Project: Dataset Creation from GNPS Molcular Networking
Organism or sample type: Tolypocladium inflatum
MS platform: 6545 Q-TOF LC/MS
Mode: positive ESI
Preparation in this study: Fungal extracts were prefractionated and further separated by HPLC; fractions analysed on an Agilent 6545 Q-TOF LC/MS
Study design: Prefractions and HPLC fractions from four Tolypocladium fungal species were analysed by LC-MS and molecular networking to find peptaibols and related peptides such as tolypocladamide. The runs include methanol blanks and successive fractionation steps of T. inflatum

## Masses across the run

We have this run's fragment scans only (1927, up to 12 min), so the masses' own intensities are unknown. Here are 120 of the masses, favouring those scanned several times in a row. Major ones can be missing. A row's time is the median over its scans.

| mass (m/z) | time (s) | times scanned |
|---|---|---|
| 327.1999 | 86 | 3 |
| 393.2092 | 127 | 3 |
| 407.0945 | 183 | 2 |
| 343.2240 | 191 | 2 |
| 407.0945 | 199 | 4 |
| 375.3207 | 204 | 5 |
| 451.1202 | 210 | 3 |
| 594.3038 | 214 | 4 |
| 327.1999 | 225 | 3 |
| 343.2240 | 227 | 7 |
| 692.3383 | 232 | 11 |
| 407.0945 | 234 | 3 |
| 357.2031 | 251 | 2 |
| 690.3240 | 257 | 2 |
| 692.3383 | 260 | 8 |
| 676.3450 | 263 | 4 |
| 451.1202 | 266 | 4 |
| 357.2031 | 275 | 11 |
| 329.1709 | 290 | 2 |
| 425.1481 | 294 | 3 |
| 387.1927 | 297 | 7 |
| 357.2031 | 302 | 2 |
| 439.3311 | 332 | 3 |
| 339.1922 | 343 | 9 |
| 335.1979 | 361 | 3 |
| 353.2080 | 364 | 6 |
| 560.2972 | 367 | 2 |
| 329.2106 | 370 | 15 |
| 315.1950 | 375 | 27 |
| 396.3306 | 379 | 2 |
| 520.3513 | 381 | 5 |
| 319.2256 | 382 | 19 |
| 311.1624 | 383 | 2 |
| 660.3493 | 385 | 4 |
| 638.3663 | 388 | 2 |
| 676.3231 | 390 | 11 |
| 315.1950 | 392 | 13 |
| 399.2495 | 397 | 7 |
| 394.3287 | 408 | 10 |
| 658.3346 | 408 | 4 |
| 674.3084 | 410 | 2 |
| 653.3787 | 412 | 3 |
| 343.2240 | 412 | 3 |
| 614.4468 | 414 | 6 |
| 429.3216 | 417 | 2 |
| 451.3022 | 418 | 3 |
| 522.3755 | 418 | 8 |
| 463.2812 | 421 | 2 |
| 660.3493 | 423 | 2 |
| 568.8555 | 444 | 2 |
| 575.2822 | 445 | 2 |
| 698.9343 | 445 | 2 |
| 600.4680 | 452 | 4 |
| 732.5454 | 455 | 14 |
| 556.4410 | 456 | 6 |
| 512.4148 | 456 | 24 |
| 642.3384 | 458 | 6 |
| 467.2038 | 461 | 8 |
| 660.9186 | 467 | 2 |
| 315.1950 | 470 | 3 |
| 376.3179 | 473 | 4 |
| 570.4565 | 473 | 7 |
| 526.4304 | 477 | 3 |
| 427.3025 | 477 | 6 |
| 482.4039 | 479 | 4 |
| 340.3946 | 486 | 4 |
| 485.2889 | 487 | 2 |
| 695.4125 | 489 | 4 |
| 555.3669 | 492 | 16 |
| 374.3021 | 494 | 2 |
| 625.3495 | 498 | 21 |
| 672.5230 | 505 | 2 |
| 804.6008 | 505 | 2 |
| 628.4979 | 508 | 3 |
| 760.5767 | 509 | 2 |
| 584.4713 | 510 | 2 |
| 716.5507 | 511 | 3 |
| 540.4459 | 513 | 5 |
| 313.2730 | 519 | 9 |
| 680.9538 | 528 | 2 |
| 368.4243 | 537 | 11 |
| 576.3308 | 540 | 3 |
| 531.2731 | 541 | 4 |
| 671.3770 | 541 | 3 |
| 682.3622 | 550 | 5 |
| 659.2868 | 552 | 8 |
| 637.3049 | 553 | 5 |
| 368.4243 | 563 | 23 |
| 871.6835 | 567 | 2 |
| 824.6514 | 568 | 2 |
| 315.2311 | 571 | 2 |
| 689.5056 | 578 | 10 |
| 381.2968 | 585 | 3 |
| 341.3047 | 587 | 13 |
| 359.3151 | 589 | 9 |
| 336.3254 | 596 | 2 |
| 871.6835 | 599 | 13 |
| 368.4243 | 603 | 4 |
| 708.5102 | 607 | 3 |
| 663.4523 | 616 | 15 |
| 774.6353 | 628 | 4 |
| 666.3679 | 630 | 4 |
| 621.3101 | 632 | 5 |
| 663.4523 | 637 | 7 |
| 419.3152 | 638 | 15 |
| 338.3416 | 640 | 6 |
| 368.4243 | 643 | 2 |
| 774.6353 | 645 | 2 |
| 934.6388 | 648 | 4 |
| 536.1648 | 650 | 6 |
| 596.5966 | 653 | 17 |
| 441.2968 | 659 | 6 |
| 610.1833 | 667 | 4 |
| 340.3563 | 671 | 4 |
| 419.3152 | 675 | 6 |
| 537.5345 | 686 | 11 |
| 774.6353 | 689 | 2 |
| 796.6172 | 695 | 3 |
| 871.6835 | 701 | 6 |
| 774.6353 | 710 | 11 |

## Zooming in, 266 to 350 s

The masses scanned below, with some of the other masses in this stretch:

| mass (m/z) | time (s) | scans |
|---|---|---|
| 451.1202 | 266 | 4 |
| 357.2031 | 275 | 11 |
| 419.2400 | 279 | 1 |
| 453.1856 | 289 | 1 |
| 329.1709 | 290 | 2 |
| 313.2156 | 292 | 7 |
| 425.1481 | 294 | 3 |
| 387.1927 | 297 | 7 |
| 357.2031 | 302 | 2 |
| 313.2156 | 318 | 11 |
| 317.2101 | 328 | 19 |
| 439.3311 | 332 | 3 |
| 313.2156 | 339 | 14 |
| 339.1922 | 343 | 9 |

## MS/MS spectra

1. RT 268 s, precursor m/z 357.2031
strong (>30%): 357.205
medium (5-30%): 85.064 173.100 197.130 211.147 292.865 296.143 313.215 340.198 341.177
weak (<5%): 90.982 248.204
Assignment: Tentative composition C20H30NaO4+. This scan alone may not settle the call.

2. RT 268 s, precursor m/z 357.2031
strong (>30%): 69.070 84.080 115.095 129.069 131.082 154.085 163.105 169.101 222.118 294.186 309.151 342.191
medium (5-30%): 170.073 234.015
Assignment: Small ions: 129.069 C10H9+, 84.080 C5H10N+, 69.070 C5H9+.

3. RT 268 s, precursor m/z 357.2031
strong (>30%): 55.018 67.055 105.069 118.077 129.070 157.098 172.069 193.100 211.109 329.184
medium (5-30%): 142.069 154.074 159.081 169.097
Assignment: Tentative composition C20H30NaO4+.
Fragment ions: 211.109 C13H16NaO+; 159.081 C11H11O+; 129.070 C10H9+; 118.077 C9H10+•; 105.069 C8H9+; 67.055 C5H7+; 55.018 C3H3O+

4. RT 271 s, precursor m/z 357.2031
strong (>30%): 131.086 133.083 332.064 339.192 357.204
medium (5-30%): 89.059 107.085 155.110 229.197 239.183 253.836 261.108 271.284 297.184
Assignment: Tentative composition C20H30NaO4+. This scan alone may not settle the call.

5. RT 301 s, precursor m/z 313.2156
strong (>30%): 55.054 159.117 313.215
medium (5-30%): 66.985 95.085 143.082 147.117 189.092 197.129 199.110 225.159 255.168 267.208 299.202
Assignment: Composition C21H29O2+; not identified further.
Fragment ions: 313.215 precursor; 159.117 C12H15+; 147.117 C11H15+; 95.085 C7H11+; 55.054 C4H7+

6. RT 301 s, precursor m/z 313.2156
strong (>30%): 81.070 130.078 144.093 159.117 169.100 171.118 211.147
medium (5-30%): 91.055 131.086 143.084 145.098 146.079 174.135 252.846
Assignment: Composition C21H29O2+; not identified further.
Fragment ions: 211.147 C16H19+; 169.100 C13H13+; 159.117 C12H15+; 144.093 C11H12+•; 131.086 C10H11+; 130.078 C10H10+•; 91.055 C7H7+; 81.070 C6H9+

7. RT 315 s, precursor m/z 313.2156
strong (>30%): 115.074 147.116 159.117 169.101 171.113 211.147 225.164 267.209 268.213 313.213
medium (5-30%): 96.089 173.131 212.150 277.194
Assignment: Composition C21H29O2+; not identified further.
Fragment ions: 313.213 precursor; 277.194 C21H25+; 267.209 C20H27+; 225.164 C17H21+; 211.147 C16H19+; 169.101 C13H13+; 159.117 C12H15+; 147.116 C11H15+; 115.074 C6H11O2+

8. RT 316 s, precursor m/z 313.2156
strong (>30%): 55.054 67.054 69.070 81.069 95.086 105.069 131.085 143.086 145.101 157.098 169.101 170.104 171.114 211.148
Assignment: Composition C21H29O2+; not identified further.
Fragment ions: 211.148 C16H19+; 169.101 C13H13+; 145.101 C11H13+; 143.086 C11H11+; 131.085 C10H11+; 105.069 C8H9+; 95.086 C7H11+; 69.070 C5H9+; 67.054 C5H7+; 55.054 C4H7+

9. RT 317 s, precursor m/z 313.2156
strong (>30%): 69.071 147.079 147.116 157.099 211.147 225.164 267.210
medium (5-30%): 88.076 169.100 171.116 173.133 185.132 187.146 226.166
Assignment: Composition C21H29O2+; not identified further. Class: Prenol lipids.
Fragment ions: 267.210 C20H27+; 225.164 C17H21+; 211.147 C16H19+; 185.132 C14H17+; 173.133 C13H17+; 171.116 C13H15+; 169.100 C13H13+; 147.116 C11H15+; 147.079 C10H11O+

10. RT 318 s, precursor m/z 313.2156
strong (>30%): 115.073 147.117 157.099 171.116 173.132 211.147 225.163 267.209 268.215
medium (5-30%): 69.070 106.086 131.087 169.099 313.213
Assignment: Composition C21H29O2+; not identified further. Class: Prenol lipids.
Fragment ions: 313.213 precursor; 267.209 C20H27+; 225.163 C17H21+; 211.147 C16H19+; 173.132 C13H17+; 171.116 C13H15+; 147.117 C11H15+; 69.070 C5H9+

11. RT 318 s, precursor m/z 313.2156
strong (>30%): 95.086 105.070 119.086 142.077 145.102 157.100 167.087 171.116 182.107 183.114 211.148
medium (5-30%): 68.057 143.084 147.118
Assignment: Composition C21H29O2+; not identified further.
Fragment ions: 211.148 C16H19+; 171.116 C13H15+; 157.100 C12H13+; 145.102 C11H13+; 142.077 C11H10+•; 119.086 C9H11+; 105.070 C8H9+; 95.086 C7H11+

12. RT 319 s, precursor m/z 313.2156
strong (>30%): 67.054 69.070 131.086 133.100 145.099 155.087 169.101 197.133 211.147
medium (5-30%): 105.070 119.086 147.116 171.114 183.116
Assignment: Composition C21H29O2+; not identified further.
Chance of each structure for C21H28O2 [M+H]+: dydrogesterone, CC(=O)C1CCC2C3C=CC4=CC(=O)CCC4(C)C3CCC12C: 0.17; CC(=O)C1CCC2C3C(C=O)=C4C=CCCC4(C)C3CCC12C: 0.10; C=C1C(=CC=C2CCCC3(C)CCC=C23)CCCC1OC(C)=O: 0.06; something else: 0.67
Fragment ions: 211.147 C16H19+; 197.133 C15H17+; 183.116 C14H15+; 169.101 C13H13+; 147.116 C11H15+; 131.086 C10H11+; 119.086 C9H11+; 105.070 C8H9+; 69.070 C5H9+; 67.054 C5H7+

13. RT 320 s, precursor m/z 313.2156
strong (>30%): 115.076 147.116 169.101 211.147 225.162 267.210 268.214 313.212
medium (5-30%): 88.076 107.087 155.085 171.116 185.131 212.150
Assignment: Composition C21H29O2+; not identified further. Class: Prenol lipids.
Fragment ions: 267.210 C20H27+; 225.162 C17H21+; 211.147 C16H19+; 171.116 C13H15+; 169.101 C13H13+; 155.085 C12H11+; 147.116 C11H15+; 115.076 C6H11O2+

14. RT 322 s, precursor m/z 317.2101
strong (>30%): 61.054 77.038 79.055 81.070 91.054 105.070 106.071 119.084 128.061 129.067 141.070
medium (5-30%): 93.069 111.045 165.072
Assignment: Composition C20H29O3+; not identified further.
Chance of each structure for C20H28O3 [M+H]+: 15-deoxy-PGJ2, CCCCCC=CC=C1C(=O)C=CC1CC=CCCCC(=O)O: 0.19; something else: 0.81
Fragment ions: 141.070 C11H9+; 128.061 C10H8+•; 105.070 C8H9+; 93.069 C7H9+; 91.054 C7H7+; 81.070 C6H9+; 79.055 C6H7+; 77.038 C6H5+

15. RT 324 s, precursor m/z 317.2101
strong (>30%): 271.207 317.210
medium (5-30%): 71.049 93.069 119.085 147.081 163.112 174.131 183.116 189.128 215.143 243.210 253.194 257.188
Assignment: Composition C20H29O3+; not identified further.
Fragment ions: 317.210 precursor; 271.207 C19H27O+; 257.188 C18H25O+; 253.194 C19H25+; 243.210 C18H27+; 215.143 C15H19O+; 189.128 C13H17O+; 183.116 C14H15+; 163.112 C11H15O+; 147.081 C10H11O+; 119.085 C9H11+; 71.049 C4H7O+

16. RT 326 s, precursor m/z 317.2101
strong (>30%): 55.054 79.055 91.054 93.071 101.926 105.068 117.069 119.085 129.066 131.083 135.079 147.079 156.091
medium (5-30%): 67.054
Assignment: Composition C20H29O3+; not identified further.
Fragment ions: 119.085 C9H11+; 117.069 C9H9+; 91.054 C7H7+; 79.055 C6H7+; 67.054 C5H7+; 55.054 C4H7+

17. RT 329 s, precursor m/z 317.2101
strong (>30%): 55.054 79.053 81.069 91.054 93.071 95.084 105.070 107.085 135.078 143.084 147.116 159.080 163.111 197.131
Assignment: Likely formula C20H28O3 ([M+H]+, ion C20H29O3+).
Fragment ions: 197.131 C15H17+; 163.111 C11H15O+; 159.080 C11H11O+; 147.116 C11H15+; 107.085 C8H11+; 105.070 C8H9+; 93.071 C7H9+; 91.054 C7H7+; 81.069 C6H9+; 79.053 C6H7+; 55.054 C4H7+

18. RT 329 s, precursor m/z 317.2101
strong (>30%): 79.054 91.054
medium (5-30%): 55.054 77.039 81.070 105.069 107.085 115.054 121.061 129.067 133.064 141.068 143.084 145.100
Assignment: Likely formula C20H28O3 ([M+H]+, ion C20H29O3+).
Fragment ions: 145.100 C11H13+; 143.084 C11H11+; 133.064 C9H9O+; 115.054 C9H7+; 107.085 C8H11+; 91.054 C7H7+; 81.070 C6H9+; 79.054 C6H7+; 77.039 C6H5+; 55.054 C4H7+

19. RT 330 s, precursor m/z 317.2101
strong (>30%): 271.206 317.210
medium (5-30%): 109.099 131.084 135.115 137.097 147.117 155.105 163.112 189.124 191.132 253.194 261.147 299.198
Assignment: Composition C20H29O3+; not identified further. Class: Prenol lipids.
Fragment ions: 317.210 precursor; 299.198 C20H27O2+; 271.206 C19H27O+; 261.147 C16H21O3+; 253.194 C19H25+; 163.112 C11H15O+; 147.117 C11H15+; 137.097 C9H13O+; 131.084 C10H11+

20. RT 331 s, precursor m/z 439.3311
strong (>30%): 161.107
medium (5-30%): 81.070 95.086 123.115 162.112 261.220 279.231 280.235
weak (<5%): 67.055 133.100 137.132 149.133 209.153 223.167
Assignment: Tentative composition C28H43N2O2+.
Fragment ions: 279.231 C18H31O2+; 261.220 C18H29O+; 161.107 C10H13N2+; 149.133 C11H17+; 95.086 C7H11+; 81.070 C6H9+; 67.055 C5H7+

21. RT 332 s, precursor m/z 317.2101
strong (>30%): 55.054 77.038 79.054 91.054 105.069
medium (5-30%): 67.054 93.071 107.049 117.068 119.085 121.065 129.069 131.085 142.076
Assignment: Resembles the [M+H]+ spectrum of Mibolerone (CC1CC2=CC(=O)CCC2C2CCC3(C)C(CCC3(C)O)C12, m/z 303.2319); the precursor differs by +O -H2. 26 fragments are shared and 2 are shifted. That gives C20H28O3 ([M+H]+). The link is tentative.
Fragment ions: 131.085 C10H11+; 129.069 C10H9+; 119.085 C9H11+; 107.049 C7H7O+; 105.069 C8H9+; 93.071 C7H9+; 91.054 C7H7+; 79.054 C6H7+; 77.038 C6H5+; 67.054 C5H7+; 55.054 C4H7+

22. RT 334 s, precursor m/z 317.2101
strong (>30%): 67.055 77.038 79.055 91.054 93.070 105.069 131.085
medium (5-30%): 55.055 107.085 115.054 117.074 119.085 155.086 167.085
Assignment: Composition C20H29O3+; not identified further.
Fragment ions: 167.085 C13H11+; 155.086 C12H11+; 131.085 C10H11+; 119.085 C9H11+; 115.054 C9H7+; 107.085 C8H11+; 105.069 C8H9+; 93.070 C7H9+; 91.054 C7H7+; 79.055 C6H7+; 77.038 C6H5+; 67.055 C5H7+; 55.055 C4H7+

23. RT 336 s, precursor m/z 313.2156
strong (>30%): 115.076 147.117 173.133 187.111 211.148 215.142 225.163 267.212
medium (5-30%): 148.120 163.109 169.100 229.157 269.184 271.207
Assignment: Composition C21H29O2+; not identified further.
Fragment ions: 267.212 C20H27+; 225.163 C17H21+; 215.142 C15H19O+; 211.148 C16H19+; 187.111 C13H15O+; 173.133 C13H17+; 169.100 C13H13+; 147.117 C11H15+; 115.076 C6H11O2+

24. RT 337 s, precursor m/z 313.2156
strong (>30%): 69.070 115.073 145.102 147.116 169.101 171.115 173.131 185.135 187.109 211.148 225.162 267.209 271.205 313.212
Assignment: Composition C21H29O2+; not identified further.
Fragment ions: 271.205 C19H27O+; 267.209 C20H27+; 211.148 C16H19+; 173.131 C13H17+; 169.101 C13H13+; 147.116 C11H15+; 145.102 C11H13+; 69.070 C5H9+

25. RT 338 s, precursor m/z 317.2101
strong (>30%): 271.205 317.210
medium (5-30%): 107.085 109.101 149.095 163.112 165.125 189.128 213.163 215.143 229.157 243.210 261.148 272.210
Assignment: Composition C20H29O3+; not identified further. Class: Prenol lipids.
Fragment ions: 317.210 precursor; 271.205 C19H27O+; 261.148 C16H21O3+; 243.210 C18H27+; 229.157 C16H21O+; 215.143 C15H19O+; 213.163 C16H21+; 189.128 C13H17O+; 163.112 C11H15O+; 149.095 C10H13O+; 109.101 C8H13+; 107.085 C8H11+

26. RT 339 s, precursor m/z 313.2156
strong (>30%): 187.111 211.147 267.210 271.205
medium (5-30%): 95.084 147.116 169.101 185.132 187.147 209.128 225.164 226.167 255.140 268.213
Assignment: Composition C21H29O2+; not identified further.
Fragment ions: 271.205 C19H27O+; 267.210 C20H27+; 225.164 C17H21+; 211.147 C16H19+; 187.111 C13H15O+; 185.132 C14H17+; 169.101 C13H13+; 147.116 C11H15+

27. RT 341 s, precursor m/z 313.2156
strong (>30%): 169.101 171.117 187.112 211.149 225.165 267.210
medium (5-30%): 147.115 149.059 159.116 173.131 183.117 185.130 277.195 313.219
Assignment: Composition C21H29O2+; not identified further. Class: Prenol lipids.
Fragment ions: 313.219 precursor; 277.195 C21H25+; 267.210 C20H27+; 225.165 C17H21+; 211.149 C16H19+; 187.112 C13H15O+; 183.117 C14H15+; 173.131 C13H17+; 171.117 C13H15+; 169.101 C13H13+; 159.116 C12H15+; 149.059 C9H9O2+

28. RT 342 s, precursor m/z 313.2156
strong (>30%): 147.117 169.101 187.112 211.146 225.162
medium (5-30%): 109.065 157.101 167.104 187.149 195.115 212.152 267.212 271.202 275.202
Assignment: Composition C21H29O2+; not identified further.
Fragment ions: 267.212 C20H27+; 225.162 C17H21+; 195.115 C15H15+; 187.149 C14H19+; 187.112 C13H15O+; 169.101 C13H13+; 157.101 C12H13+; 147.117 C11H15+; 109.065 C7H9O+

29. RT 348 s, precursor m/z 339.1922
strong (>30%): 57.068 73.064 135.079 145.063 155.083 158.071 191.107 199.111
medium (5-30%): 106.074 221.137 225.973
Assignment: Composition C20H28NaO3+; not identified further. This ion alone may not settle the call.
Fragment ions: 199.111 C14H15O+; 191.107 C12H15O2+; 158.071 C11H10O+•; 135.079 C7H12NaO+; 73.064 C4H9O+

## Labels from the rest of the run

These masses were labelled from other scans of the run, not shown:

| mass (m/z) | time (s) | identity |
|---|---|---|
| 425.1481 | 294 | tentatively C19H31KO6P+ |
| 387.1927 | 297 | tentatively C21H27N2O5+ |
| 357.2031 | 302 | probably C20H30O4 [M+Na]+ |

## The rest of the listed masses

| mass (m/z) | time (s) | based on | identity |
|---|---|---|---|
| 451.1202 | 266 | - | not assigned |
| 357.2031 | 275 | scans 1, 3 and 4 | tentatively C20H30NaO4+ |
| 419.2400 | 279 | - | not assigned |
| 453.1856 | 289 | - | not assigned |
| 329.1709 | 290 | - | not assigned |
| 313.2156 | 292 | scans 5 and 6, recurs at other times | C21H29O2+ (perhaps background, or a peak's tail) |
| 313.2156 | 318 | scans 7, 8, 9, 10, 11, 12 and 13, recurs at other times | C21H29O2+ (perhaps background, or a peak's tail) |
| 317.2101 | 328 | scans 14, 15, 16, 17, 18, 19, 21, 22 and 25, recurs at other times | probably C20H28O3 [M+H]+ (perhaps background, or a peak's tail) |
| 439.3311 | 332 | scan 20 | tentatively C28H43N2O2+ |
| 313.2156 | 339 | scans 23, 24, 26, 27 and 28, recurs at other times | C21H29O2+ (perhaps background, or a peak's tail) |
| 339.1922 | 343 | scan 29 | probably C20H28NaO3+ |